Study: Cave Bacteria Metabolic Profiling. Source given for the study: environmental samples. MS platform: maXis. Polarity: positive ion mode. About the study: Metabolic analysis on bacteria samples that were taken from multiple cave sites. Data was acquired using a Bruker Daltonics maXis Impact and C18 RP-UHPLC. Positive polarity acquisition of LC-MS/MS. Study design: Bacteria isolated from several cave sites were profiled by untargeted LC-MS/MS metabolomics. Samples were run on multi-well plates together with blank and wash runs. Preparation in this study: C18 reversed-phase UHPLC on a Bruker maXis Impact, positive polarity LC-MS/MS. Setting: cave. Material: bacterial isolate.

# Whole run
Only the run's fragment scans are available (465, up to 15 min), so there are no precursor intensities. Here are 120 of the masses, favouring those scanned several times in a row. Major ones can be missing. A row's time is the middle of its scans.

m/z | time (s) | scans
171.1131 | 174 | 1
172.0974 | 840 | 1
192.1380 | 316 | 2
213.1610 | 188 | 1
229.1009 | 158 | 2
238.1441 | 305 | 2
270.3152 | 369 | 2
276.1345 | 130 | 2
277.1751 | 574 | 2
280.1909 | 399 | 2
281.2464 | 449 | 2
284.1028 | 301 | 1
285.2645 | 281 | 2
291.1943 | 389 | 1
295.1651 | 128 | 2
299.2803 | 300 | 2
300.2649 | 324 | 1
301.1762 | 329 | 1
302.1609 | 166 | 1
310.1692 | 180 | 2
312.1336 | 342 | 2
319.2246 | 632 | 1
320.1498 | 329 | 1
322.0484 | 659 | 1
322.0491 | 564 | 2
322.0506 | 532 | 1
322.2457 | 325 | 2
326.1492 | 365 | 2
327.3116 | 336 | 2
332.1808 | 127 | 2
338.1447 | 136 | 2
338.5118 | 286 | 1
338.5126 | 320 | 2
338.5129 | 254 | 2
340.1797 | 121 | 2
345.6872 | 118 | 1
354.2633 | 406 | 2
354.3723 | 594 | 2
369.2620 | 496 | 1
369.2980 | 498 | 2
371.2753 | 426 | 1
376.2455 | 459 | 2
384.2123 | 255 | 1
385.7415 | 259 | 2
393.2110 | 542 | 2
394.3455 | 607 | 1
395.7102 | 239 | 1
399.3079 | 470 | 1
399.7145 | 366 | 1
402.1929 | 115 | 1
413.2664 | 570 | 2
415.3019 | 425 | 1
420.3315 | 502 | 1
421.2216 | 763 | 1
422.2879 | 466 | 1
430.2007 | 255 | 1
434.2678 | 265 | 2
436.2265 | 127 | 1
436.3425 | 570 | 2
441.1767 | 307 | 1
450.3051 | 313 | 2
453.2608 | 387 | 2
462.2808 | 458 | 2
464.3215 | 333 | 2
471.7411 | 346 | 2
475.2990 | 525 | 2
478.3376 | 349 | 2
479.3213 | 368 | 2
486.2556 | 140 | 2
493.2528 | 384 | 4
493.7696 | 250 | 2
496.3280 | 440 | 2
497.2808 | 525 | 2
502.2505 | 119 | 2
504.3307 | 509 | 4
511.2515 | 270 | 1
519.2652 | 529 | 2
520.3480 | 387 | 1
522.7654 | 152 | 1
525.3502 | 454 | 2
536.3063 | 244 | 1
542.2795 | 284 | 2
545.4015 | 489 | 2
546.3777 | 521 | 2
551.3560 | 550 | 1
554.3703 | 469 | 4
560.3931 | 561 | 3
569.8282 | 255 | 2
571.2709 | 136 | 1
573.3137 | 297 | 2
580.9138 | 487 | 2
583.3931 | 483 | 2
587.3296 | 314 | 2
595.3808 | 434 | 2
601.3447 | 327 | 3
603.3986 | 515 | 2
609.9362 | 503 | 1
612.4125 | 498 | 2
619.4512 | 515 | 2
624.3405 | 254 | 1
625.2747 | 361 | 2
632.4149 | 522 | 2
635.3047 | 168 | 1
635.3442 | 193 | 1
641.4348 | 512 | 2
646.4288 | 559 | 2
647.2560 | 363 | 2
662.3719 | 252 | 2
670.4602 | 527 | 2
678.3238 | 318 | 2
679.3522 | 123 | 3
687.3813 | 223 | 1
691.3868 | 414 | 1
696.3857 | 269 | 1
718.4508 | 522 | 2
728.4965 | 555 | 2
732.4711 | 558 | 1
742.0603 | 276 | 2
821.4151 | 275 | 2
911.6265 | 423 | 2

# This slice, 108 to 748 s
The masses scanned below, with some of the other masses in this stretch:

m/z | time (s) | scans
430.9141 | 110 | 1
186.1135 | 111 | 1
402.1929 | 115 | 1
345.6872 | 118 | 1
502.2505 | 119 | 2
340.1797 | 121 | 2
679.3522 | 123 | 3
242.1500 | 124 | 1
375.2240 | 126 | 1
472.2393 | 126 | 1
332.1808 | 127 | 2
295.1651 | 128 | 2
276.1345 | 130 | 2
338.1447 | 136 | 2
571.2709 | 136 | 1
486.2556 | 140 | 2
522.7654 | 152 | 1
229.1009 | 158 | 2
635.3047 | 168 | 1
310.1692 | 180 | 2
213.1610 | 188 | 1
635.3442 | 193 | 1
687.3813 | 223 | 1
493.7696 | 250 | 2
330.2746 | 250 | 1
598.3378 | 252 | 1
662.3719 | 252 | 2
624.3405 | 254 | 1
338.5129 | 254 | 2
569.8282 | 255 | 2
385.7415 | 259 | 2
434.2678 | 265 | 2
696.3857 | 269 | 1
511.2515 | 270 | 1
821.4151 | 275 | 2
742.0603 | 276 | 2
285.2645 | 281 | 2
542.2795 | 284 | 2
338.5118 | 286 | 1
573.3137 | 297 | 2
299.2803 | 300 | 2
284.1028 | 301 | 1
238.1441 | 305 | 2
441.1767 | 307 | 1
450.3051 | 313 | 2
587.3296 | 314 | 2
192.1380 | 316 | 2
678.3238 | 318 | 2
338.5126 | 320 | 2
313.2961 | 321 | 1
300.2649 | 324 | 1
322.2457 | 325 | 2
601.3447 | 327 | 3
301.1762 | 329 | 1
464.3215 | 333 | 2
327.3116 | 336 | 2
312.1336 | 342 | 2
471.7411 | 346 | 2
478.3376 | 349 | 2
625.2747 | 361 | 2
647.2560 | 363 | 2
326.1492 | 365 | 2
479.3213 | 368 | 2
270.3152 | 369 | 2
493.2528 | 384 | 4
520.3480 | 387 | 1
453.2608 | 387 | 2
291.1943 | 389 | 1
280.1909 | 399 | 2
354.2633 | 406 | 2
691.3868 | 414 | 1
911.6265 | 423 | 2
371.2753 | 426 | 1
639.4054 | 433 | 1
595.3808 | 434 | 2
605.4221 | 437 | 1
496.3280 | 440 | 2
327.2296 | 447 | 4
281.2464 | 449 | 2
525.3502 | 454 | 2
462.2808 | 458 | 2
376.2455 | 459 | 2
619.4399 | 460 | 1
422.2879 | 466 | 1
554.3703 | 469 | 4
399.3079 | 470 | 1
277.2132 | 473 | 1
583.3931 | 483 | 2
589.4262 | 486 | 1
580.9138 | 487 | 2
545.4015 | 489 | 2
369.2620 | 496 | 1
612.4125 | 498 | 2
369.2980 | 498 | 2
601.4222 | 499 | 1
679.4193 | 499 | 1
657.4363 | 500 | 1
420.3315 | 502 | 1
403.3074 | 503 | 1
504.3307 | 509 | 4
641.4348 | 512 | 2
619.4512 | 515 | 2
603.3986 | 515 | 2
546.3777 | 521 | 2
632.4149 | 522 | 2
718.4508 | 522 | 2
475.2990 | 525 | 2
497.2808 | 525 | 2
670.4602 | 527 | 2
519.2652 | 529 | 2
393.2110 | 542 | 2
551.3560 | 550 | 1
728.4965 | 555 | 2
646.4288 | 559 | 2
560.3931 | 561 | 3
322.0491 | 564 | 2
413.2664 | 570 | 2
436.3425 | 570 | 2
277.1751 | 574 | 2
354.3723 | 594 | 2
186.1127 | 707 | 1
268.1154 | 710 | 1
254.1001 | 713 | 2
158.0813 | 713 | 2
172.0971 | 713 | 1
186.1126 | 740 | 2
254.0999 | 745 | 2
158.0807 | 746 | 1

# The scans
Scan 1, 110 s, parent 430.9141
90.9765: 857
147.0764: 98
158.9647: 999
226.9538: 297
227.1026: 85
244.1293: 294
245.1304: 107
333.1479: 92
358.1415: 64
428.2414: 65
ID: Reads as salt cluster ion. This scan alone may not settle the call.

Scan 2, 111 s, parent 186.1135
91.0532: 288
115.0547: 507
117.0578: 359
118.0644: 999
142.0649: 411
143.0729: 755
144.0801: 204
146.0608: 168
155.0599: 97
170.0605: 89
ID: Tentative composition C9H16NO3+.
Assigned peaks:
91.0532 C7H7+
115.0547 C9H7+
118.0644 C8H8N+

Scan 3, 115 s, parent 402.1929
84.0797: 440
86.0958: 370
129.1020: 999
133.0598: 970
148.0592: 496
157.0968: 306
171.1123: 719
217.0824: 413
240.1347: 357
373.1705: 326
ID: Small ions: 86.0958 C5H12N+, 84.0797 C5H10N+. Often a marker: 86.0958 (leucine or isoleucine immonium), 84.0797 (lysine or pipecolate immonium); isomers are possible. No formula scored well. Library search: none.

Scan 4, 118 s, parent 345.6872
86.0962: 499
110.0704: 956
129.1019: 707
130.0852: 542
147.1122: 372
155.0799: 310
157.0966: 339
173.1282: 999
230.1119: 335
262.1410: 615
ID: Small ions: 86.0962 C5H12N+. Often a marker: 86.0962 (leucine or isoleucine immonium); isomers are possible. No formula scored well. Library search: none.

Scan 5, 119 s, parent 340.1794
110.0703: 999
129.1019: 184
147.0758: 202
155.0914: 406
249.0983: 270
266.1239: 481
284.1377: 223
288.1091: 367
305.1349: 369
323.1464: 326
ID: Reads as metal adduct ion.

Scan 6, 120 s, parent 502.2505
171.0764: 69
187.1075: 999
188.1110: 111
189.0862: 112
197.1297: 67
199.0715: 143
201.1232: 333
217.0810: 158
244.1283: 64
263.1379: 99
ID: Likely formula C21H35N5O9 ([M+H]+, ion C21H36N5O9+). This scan alone may not settle the call.
Assigned peaks:
171.0764 C7H11N2O3+
187.1075 C8H15N2O3+
189.0862 C7H13N2O4+
197.1297 C10H17N2O2+
199.0715 C8H11N2O4+
201.1232 C9H17N2O3+
217.0810 C8H13N2O5+

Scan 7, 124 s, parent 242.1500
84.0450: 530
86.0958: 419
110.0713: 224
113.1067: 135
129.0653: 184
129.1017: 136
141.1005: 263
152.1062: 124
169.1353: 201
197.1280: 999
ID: Likely formula C11H19N3O3 ([M+H]+, ion C11H20N3O3+). Likely class: Carboxylic acids and derivatives.
Assigned peaks:
84.0450 C4H6NO+
86.0958 C5H12N+
110.0713 C5H8N3+
113.1067 C6H13N2+
129.0653 C5H9N2O2+
129.1017 C6H13N2O+
141.1005 C7H13N2O+
152.1062 C9H14NO+ loss of C2H6N2O2
169.1353 C9H17N2O+ loss of C2H3NO2
197.1280 C10H17N2O2+ loss of CH3NO
Possible structures for C11H19N3O3 [M+H]+ (probability):
CC(C)CC1NC(=O)C(CCC(N)=O)NC1=O 51%
3-(5-butan-2-yl-3,6-dioxopiperazin-2-yl)propanamide, CCC(C)C1NC(=O)C(CCC(N)=O)NC1=O (in silico) 4%
other 45%

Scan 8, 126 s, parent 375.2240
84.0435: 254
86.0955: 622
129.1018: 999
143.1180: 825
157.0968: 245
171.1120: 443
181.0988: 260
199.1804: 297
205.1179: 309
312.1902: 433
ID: Tentative composition C16H31N4O6+.
Assigned peaks:
84.0435 C4H6NO+
86.0955 C5H12N+
129.1018 C6H13N2O+
143.1180 C7H15N2O+
157.0968 C7H13N2O2+
171.1120 C8H15N2O2+
181.0988 C9H13N2O2+
199.1804 C11H23N2O+
205.1179 C8H17N2O4+
312.1902 C15H26N3O4+ loss of CH5NO2

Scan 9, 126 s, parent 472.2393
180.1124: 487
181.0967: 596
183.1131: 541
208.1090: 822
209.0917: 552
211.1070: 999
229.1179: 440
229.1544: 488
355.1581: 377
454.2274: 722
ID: Tentative composition C20H34N5O8+. This scan alone may not settle the call.
Assigned peaks:
180.1124 C9H14N3O+
181.0967 C9H13N2O2+
183.1131 C9H15N2O2+
208.1090 C10H14N3O2+
209.0917 C10H13N2O3+
211.1070 C10H15N2O3+
229.1179 C10H17N2O4+
229.1544 C11H21N2O3+
355.1581 C15H23N4O6+
454.2274 C20H32N5O7+ loss of H2O

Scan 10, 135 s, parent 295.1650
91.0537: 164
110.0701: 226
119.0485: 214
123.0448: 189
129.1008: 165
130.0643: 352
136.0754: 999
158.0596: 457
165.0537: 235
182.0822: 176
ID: Likely formula C15H22N2O4 ([M+H]+, ion C15H23N2O4+). Likely class: Carboxylic acids and derivatives.
Assigned peaks:
91.0537 C7H7+
119.0485 C8H7O+
123.0448 C7H7O2+
129.1008 C6H13N2O+
130.0643 C9H8N+
136.0754 C8H10NO+
158.0596 C10H8NO+
165.0537 C9H9O3+
182.0822 C9H12NO3+
Possible structures for C15H22N2O4 [M+H]+ (probability):
2-(5-aminohexanoylamino)-3-(4-hydroxyphenyl)propanoic acid, CC(N)CCCC(=O)NC(Cc1ccc(O)cc1)C(=O)O 8%
CC(C)C(CN)C(=O)NC(Cc1ccc(O)cc1)C(=O)O 4%
other 88%

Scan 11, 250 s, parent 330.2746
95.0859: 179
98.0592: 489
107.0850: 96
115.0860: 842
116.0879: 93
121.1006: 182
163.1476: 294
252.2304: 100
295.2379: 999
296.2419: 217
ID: Mass differences fit H2O + NH3 to 295.2379, C6H6 to 252.2304. Small ions: 115.0860 C5H11N2O+. Ranked ion formulas (unconfirmed): C17H36N3O3+ 0.25. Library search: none.

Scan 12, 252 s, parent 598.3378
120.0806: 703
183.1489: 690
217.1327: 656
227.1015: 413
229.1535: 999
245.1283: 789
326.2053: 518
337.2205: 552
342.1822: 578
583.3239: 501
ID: No formula scored well. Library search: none.

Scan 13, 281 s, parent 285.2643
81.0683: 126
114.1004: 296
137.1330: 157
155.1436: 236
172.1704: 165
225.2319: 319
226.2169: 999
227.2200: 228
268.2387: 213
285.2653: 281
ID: Likely formula C15H32N4O ([M+H]+, ion C15H33N4O+).
Assigned peaks:
81.0683 C6H9+
137.1330 C10H17+
155.1436 C10H19O+
172.1704 C10H22NO+
225.2319 C14H29N2+ loss of CH4N2O
226.2169 C14H28NO+ loss of CH5N3
268.2387 C15H30N3O+ loss of NH3
285.2653 precursor

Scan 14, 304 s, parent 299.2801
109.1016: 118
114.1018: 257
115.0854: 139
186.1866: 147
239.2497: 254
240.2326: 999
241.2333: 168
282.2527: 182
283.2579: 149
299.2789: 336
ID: Likely formula C16H34N4O ([M+H]+, ion C16H35N4O+).
Assigned peaks:
109.1016 C8H13+
114.1018 C5H12N3+
115.0854 C5H11N2O+
186.1866 C11H24NO+
239.2497 C15H31N2+ loss of CH4N2O
240.2326 C15H30NO+ loss of CH5N3
282.2527 C16H32N3O+ loss of NH3
299.2789 precursor
Possible structures for C16H34N4O [M+H]+ (probability):
N-[4-(diaminomethylideneamino)butyl]undecanamide, CCCCCCCCCCC(=O)NCCCCNC(=N)N (in silico) 11%
N-decyl-5-(diaminomethylideneamino)pentanamide, CCCCCCCCCCNC(=O)CCCCN=C(N)N 7%
N-[3-(diaminomethylideneamino)propyl]dodecanamide, CCCCCCCCCCCC(=O)NCCCN=C(N)N 3%
other 79%

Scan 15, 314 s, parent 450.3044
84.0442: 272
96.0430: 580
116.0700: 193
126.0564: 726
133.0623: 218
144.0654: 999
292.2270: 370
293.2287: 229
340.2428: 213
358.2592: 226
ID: Small ions: 116.0700 C5H10NO2+. No formula scored well. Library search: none.

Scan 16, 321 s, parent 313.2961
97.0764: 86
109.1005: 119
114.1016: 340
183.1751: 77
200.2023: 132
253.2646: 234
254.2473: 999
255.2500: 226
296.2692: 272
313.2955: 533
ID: Likely formula C17H36N4O ([M+H]+, ion C17H37N4O+). Likely class: Fatty Acyls.
Assigned peaks:
97.0764 C5H9N2+
109.1005 C8H13+
114.1016 C5H12N3+
183.1751 C12H23O+
200.2023 C12H26NO+
253.2646 C16H33N2+ loss of CH4N2O
254.2473 C16H32NO+ loss of CH5N3
296.2692 C17H34N3O+ loss of NH3
313.2955 precursor
Possible structures for C17H36N4O [M+H]+ (probability):
1-(4-aminobutyl)guanidine dodecanoic acid, CCCCCCCCCCCC(=O)NCCCCN=C(N)N 18%
other 82%

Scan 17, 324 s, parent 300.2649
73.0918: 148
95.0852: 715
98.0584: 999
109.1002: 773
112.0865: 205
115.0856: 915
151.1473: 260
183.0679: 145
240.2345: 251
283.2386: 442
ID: C16H34N3O2+ fits the precursor's mass; [M+H]+ of C16H33N3O2. Structure not assigned.
Assigned peaks:
95.0852 C7H11+
98.0584 C5H8NO+
109.1002 C8H13+
112.0865 C5H10N3+
115.0856 C5H11N2O+
151.1473 C11H19+
240.2345 C15H30NO+ loss of CH4N2O
283.2386 C16H31N2O2+ loss of NH3

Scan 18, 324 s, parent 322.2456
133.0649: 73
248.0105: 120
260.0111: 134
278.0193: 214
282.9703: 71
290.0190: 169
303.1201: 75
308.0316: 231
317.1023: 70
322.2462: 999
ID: Elutes with scan 17, and together they fit one molecule, C16H33N3O2, as [M+H]+ there and [M+Na]+ here. From this scan alone: No formula scored well. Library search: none.

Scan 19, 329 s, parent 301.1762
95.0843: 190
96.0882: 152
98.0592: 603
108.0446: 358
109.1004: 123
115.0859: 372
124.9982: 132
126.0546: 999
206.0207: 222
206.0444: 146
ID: Small ions: 115.0859 C5H11N2O+. Ranked ion formulas (unconfirmed): C14H25N2O5+ 0.20. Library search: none.

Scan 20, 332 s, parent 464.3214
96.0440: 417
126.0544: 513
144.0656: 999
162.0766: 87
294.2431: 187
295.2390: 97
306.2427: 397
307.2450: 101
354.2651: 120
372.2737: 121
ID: Likely formula C23H45NO8 ([M+H]+, ion C23H46NO8+).
Assigned peaks:
96.0440 C5H6NO+
126.0544 C6H8NO2+
144.0656 C6H10NO3+
162.0766 C6H12NO4+
354.2651 C20H36NO4+
372.2737 C20H38NO5+ loss of C3H8O3
Possible structures for C23H45NO8 [M+H]+ (probability):
CCCCCCCCCCCCCC(=O)NC1C(OCC(O)CO)OC(CO)C(O)C1O (in silico) 15%
other 85%

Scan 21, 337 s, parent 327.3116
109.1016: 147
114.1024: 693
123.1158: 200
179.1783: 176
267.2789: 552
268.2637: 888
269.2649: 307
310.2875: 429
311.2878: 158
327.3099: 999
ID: Likely formula C18H38N4O ([M+H]+, ion C18H39N4O+).
Assigned peaks:
109.1016 C8H13+
114.1024 C5H12N3+
123.1158 C9H15+
179.1783 C13H23+
267.2789 C17H35N2+ loss of CH4N2O
268.2637 C17H34NO+ loss of CH5N3
310.2875 C18H36N3O+ loss of NH3
327.3099 precursor
Possible structures for C18H38N4O [M+H]+ (probability):
N-[4-(diaminomethylideneamino)butyl]tridecanamide, CCCCCCCCCCCCC(=O)NCCCCNC(=N)N (in silico) 14%
other 86%

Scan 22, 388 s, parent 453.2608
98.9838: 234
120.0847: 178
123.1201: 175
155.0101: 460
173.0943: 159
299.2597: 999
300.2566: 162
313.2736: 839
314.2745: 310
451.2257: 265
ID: Tentatively the lipid LPG 15:0 (C21H43O9P, [M+H-H2O]+).
Assigned peaks:
98.9838 H4O4P+
155.0101 C3H8O5P+
173.0943 C12H13O+
299.2597 C18H35O3+
313.2736 C19H37O3+

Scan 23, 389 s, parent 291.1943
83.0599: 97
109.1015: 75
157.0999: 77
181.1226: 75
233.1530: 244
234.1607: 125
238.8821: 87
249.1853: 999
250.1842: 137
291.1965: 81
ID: Tentative composition C18H27O3+.
Assigned peaks:
109.1015 C8H13+
157.0999 C12H13+
181.1226 C11H17O2+
233.1530 C15H21O2+ loss of C3H6O
249.1853 C16H25O2+ loss of C2H2O
291.1965 precursor

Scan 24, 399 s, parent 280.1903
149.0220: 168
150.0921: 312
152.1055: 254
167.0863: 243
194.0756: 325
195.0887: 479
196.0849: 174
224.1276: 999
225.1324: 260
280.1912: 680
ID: Likely formula C16H25NO3 ([M+H]+, ion C16H26NO3+).
Assigned peaks:
149.0220 C8H5O3+
150.0921 C9H12NO+
152.1055 C9H14NO+
167.0863 C13H11+
224.1276 C12H18NO3+ loss of C4H8
280.1912 precursor

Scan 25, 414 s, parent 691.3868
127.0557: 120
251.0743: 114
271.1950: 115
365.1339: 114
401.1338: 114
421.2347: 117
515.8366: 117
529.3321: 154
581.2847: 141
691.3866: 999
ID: Tentative composition C32H60NaO14+. Another ion of the same compound would help confirm this.

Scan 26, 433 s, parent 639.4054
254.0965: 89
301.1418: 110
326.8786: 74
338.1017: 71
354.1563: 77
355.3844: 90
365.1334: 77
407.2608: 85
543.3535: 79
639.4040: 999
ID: Tentative composition C33H60NaO10+. Another ion of the same compound would help confirm this.

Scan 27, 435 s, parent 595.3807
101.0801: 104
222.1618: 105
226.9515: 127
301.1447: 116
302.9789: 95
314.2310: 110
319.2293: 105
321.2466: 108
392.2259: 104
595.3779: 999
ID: Tentative composition C31H56NaO9+. Another ion of the same compound would help confirm this.

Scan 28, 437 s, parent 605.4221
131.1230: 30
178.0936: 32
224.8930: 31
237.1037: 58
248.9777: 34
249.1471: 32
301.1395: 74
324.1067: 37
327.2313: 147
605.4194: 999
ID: Tentative composition C30H62NaO10+. Another ion of the same compound would help confirm this.

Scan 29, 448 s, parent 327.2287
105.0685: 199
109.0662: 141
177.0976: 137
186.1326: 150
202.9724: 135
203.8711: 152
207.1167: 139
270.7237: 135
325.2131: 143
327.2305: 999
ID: Tentative composition C20H32NaO2+. Another ion of the same compound would help confirm this. Some main peaks are unassigned, so the spectrum may be mixed.

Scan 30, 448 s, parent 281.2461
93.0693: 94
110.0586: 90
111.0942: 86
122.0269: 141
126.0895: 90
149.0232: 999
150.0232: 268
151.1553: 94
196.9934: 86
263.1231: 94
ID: Tentative composition C18H33O2+. This scan alone may not settle the call. Some main peaks are unassigned, so the spectrum may be mixed.

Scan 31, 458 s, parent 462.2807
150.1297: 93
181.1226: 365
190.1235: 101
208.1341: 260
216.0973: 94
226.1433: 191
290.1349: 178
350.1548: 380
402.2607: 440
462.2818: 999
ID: Mass differences fit C2H4O2 to 402.2607. Small ions: 150.1297 C10H16N+. No formula scored well. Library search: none.

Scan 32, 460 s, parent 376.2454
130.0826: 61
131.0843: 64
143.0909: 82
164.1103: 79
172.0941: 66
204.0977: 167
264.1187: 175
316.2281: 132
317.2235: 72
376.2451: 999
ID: Tentative composition C22H34NO4+. This scan alone may not settle the call.

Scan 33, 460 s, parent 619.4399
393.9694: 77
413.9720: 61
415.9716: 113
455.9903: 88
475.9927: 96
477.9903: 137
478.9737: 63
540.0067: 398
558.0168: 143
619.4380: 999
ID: Tentative composition C31H64NaO10+. Another ion of the same compound would help confirm this.

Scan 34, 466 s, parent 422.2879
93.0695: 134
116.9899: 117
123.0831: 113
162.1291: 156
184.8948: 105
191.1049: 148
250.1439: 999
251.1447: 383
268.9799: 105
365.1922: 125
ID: Tentative composition C24H40NO5+. This scan alone may not settle the call.
Assigned peaks:
93.0695 C7H9+
162.1291 C11H16N+
191.1049 C12H15O2+
250.1439 C14H20NO3+

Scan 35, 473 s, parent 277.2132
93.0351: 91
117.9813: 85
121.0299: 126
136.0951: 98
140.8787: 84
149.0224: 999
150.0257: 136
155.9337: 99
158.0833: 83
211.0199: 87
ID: Tentative composition C18H29O2+. This scan alone may not settle the call. Some main peaks are unassigned, so the spectrum may be mixed.

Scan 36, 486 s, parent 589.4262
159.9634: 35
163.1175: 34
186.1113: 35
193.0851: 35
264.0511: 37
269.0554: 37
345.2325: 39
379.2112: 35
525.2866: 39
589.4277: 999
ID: Tentative composition C30H62NaO9+. Another ion of the same compound would help confirm this.

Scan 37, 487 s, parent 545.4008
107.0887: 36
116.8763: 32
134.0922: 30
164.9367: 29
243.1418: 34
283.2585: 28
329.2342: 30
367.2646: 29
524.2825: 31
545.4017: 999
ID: Tentative composition C28H58NaO8+. Another ion of the same compound would help confirm this.

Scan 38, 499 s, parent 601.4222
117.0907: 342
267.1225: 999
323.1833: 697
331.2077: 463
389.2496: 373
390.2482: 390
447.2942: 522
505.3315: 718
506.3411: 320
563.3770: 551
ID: No formula scored well. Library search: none.

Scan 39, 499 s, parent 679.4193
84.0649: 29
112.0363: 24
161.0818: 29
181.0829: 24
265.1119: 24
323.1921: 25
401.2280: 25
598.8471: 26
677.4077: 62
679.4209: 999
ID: Composition C39H60NaO8+; not identified further. Another ion of the same compound would help confirm this.

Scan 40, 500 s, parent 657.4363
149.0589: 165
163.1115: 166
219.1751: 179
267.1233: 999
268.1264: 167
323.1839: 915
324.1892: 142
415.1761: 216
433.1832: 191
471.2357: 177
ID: Tentatively CC(C)(C)c1cc(CCC(=O)OCC(CO)(CO)COC(=O)CCc2cc(C(C)(C)C)c(O)c(C(C)(C)C)c2)cc(C(C)(C)C)c1O (C39H60O8, [M+H]+). Likely class: Benzene and substituted derivatives.
Assigned peaks:
149.0589 C9H9O2+
163.1115 C11H15O+
219.1751 C15H23O+
267.1233 C14H19O5+
323.1839 C18H27O5+
415.1761 C23H27O7+
433.1832 C23H29O8+
471.2357 C27H35O7+
Possible structures for C39H60O8 [M+H]+ (probability):
CC(C)(C)c1cc(CCC(=O)OCC(CO)(CO)COC(=O)CCc2cc(C(C)(C)C)c(O)c(C(C)(C)C)c2)cc(C(C)(C)C)c1O 62%
CC(C)(C)c1cc(CCC(=O)OCC(C)(COC(=O)CCc2cc(C(C)(C)C)c(O)c(C(C)(C)C)c2)C(O)O)cc(C(C)(C)C)c1O 7%
other 31%

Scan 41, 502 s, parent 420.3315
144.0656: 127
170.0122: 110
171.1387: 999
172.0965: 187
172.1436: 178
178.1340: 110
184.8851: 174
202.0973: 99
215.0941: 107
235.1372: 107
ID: Ranked ion formulas (unconfirmed): C22H46NO6+ 0.18. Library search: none.

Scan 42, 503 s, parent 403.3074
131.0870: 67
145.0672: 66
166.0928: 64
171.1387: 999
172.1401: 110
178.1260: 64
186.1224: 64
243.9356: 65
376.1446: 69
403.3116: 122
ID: Tentative composition C22H43O6+. The call may need more than this one scan.
Assigned peaks:
131.0870 C10H11+
171.1387 C10H19O2+
Possible structures for C22H42O6 [M+H]+ (probability):
Triethylene glycol bis(2-ethylhexanoate), CCCCC(CC)C(=O)OCCOCCOCCOC(=O)C(CC)CCCC 22%
other 78%

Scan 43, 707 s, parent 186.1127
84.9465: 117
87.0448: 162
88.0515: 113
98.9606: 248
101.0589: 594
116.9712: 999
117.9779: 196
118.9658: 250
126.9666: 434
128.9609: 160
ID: Tentative composition C9H16NO3+. The call may need more than this one scan. Some main peaks are unassigned, so the spectrum may be mixed.

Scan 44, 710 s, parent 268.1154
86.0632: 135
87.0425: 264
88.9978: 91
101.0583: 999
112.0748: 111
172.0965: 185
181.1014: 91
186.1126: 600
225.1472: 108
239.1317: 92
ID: Small ions: 87.0425 C4H7O2+. No formula scored well. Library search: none.

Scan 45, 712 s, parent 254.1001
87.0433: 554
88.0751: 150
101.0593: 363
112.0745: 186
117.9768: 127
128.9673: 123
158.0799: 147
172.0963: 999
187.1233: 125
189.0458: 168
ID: Tentatively 2-[acetyl(2-acetyloxyethyl)amino]ethyl acetate, CC(=O)OCCN(CCOC(C)=O)C(C)=O (C10H17NO5, [M+Na]+). This scan alone may not settle the call.
Assigned peaks:
87.0433 C4H7O2+
88.0751 C4H10NO+
101.0593 C5H9O2+
117.9768 C2NO5+
Possible structures for C10H17NO5 [M+Na]+ (probability):
2-[acetyl(2-acetyloxyethyl)amino]ethyl acetate, CC(=O)OCCN(CCOC(C)=O)C(C)=O 59%
other 41%

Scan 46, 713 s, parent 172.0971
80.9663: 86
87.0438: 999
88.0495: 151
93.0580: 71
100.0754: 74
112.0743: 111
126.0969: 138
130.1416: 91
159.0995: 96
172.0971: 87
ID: Composition C8H14NO3+; not identified further. This scan alone may not settle the call.
Assigned peaks:
87.0438 C4H7O2+ loss of C4H7NO
100.0754 C5H10NO+ loss of C3H4O2
112.0743 C6H10NO+ loss of C2H4O2
172.0971 precursor

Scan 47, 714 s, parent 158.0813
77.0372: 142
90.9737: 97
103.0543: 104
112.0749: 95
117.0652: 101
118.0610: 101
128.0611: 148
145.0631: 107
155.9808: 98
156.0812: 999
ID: Tentative composition C7H12NO3+. This scan alone may not settle the call. Some main peaks are unassigned, so the spectrum may be mixed.

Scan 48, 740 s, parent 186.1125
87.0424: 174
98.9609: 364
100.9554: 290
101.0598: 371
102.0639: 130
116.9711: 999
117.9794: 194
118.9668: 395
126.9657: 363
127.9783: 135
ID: Tentative composition C9H16NO3+. The call may need more than this one scan. Some main peaks are unassigned, so the spectrum may be mixed.

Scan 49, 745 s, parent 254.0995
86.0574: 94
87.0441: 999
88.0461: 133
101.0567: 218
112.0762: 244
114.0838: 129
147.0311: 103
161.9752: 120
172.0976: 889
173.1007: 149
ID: Tentatively 2-[acetyl(2-acetyloxyethyl)amino]ethyl acetate, CC(=O)OCCN(CCOC(C)=O)C(C)=O (C10H17NO5, [M+Na]+). This scan alone may not settle the call.
Assigned peaks:
87.0441 C4H7O2+
112.0762 C6H10NO+
172.0976 C8H14NO3+ loss of C2H3NaO2
Possible structures for C10H17NO5 [M+Na]+ (probability):
2-[acetyl(2-acetyloxyethyl)amino]ethyl acetate, CC(=O)OCCN(CCOC(C)=O)C(C)=O 59%
other 41%

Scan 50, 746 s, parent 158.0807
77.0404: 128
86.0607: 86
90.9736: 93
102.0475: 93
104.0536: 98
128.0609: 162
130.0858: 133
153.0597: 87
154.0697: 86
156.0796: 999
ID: Likely formula C7H11NO3 ([M+H]+, ion C7H12NO3+). Some main peaks are unassigned, so the spectrum may be mixed.

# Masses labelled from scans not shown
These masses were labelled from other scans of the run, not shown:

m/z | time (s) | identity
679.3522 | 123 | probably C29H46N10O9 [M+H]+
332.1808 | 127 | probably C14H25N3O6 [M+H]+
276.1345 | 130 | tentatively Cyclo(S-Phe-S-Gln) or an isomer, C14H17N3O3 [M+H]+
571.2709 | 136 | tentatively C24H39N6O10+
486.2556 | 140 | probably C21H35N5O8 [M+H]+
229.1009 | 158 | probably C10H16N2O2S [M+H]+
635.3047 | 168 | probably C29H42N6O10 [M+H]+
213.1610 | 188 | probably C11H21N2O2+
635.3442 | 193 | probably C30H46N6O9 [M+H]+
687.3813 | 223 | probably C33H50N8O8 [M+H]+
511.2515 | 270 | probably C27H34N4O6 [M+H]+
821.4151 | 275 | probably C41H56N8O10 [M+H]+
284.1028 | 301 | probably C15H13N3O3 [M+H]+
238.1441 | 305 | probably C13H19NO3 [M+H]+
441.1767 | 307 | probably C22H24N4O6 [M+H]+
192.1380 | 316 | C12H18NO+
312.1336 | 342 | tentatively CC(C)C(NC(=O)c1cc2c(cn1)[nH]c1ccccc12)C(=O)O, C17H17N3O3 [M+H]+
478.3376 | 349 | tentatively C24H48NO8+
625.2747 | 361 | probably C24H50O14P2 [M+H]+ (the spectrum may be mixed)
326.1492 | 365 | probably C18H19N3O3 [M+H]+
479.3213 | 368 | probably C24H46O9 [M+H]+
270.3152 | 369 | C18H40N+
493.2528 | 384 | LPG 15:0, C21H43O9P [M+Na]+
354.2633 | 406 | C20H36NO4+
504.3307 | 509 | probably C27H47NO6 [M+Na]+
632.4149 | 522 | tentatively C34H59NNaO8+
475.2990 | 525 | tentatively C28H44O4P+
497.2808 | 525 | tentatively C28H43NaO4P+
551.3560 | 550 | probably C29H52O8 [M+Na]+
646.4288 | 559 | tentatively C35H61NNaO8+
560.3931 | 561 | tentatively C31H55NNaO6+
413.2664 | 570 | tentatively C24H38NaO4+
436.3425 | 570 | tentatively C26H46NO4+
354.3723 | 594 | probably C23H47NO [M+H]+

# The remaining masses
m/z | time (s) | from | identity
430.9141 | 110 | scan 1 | probably a salt cluster ion
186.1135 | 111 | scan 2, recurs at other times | tentatively C9H16NO3+ (perhaps background, or a peak's tail)
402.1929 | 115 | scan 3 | unknown
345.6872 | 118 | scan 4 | unknown
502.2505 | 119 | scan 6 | probably C21H35N5O9 [M+H]+
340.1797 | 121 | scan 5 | probably a metal adduct ion
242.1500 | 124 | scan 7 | probably C11H19N3O3 [M+H]+
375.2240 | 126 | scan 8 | tentatively C16H31N4O6+
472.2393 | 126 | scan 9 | tentatively C20H34N5O8+
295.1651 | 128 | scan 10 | probably C15H22N2O4 [M+H]+
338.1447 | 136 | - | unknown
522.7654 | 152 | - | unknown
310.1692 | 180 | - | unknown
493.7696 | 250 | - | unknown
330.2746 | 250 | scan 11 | unknown
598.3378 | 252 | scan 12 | unknown
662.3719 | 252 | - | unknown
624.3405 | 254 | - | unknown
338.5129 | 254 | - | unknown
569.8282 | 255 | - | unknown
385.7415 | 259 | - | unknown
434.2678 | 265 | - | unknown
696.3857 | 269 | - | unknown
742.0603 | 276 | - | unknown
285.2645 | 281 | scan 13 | probably C15H32N4O [M+H]+
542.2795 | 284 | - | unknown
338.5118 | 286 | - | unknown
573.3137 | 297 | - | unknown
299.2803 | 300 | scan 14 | probably C16H34N4O [M+H]+
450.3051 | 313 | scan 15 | unknown
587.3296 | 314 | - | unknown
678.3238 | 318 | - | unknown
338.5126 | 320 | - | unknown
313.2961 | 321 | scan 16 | probably C17H36N4O [M+H]+
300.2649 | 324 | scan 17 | probably C16H33N3O2 [M+H]+
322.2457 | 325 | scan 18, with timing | probably [M+Na]+ of the molecule that gives 300.2649 (C16H33N3O2)
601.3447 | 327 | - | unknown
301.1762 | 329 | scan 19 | unknown
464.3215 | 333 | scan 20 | probably C23H45NO8 [M+H]+
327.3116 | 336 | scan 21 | probably C18H38N4O [M+H]+
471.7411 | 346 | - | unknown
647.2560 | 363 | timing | probably [M+Na]+ of the molecule that gives 625.2747 (C24H50O14P2)
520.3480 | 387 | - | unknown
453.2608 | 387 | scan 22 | tentatively LPG 15:0, C21H43O9P [M+H-H2O]+
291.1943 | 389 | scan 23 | tentatively C18H27O3+
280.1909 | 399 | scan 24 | probably C16H25NO3 [M+H]+
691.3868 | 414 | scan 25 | tentatively C32H60NaO14+
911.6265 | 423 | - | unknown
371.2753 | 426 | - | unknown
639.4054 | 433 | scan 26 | tentatively C33H60NaO10+
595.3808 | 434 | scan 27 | tentatively C31H56NaO9+
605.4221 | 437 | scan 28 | tentatively C30H62NaO10+
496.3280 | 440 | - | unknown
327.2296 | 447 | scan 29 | tentatively C20H32NaO2+ (the spectrum may be mixed)
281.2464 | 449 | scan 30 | tentatively C18H33O2+ (the spectrum may be mixed)
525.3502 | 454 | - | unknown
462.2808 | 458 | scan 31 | unknown
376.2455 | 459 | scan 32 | tentatively C22H34NO4+
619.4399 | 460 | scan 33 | tentatively C31H64NaO10+
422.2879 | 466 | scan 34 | tentatively C24H40NO5+
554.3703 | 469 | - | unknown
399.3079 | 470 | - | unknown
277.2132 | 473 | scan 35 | tentatively C18H29O2+ (the spectrum may be mixed)
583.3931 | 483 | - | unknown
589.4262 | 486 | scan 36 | tentatively C30H62NaO9+
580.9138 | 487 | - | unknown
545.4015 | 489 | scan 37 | tentatively C28H58NaO8+
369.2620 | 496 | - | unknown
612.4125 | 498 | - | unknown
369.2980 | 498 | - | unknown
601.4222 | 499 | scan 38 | unknown
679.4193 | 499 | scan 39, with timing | probably [M+Na]+ of the molecule that gives 657.4363 (C39H60O8), usually a lab contaminant
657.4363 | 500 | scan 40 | tentatively CC(C)(C)c1cc(CCC(=O)OCC(CO)(CO)COC(=O)CCc2cc(C(C)(C)C)c(O)c(C(C)(C)C)c2)cc(C(C)(C)C)c1O, C39H60O8 [M+H]+, usually a lab contaminant
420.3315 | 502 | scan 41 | unknown
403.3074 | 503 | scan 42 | tentatively C22H43O6+
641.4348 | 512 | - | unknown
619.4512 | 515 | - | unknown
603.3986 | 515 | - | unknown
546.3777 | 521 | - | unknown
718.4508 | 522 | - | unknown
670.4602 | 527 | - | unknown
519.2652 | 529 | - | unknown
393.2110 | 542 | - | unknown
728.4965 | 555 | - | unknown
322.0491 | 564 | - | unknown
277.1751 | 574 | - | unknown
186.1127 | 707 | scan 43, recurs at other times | tentatively C9H16NO3+ (the spectrum may be mixed) (perhaps background, or a peak's tail)
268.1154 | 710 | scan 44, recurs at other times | unknown (perhaps background, or a peak's tail)
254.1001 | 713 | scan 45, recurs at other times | tentatively 2-[acetyl(2-acetyloxyethyl)amino]ethyl acetate, C10H17NO5 [M+Na]+, usually a lab contaminant (perhaps background, or a peak's tail)
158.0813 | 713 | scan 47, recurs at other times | tentatively C7H12NO3+ (the spectrum may be mixed) (perhaps background, or a peak's tail)
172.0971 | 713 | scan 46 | probably C8H14NO3+
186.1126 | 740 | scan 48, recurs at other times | tentatively C9H16NO3+ (the spectrum may be mixed) (perhaps background, or a peak's tail)
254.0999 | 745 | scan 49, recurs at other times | tentatively 2-[acetyl(2-acetyloxyethyl)amino]ethyl acetate, C10H17NO5 [M+Na]+, usually a lab contaminant (perhaps background, or a peak's tail)
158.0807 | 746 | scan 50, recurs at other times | probably C7H11NO3 [M+H]+ (the spectrum may be mixed) (perhaps background, or a peak's tail)

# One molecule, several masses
- At 324 s, 2 masses probably come from one molecule, C16H33N3O2: 300.2649 [M+H]+ and 322.2457 [M+Na]+.
- At 361 s, 2 masses probably come from one molecule, C24H50O14P2: 625.2747 [M+H]+ and 647.2560 [M+Na]+.
- At 500 s, 2 masses probably come from one molecule, tentatively CC(C)(C)c1cc(CCC(=O)OCC(CO)(CO)COC(=O)CCc2cc(C(C)(C)C)c(O)c(C(C)(C)C)c2)cc(C(C)(C)C)c1O (C39H60O8), usually a lab contaminant: 657.4363 [M+H]+ and 679.4193 [M+Na]+.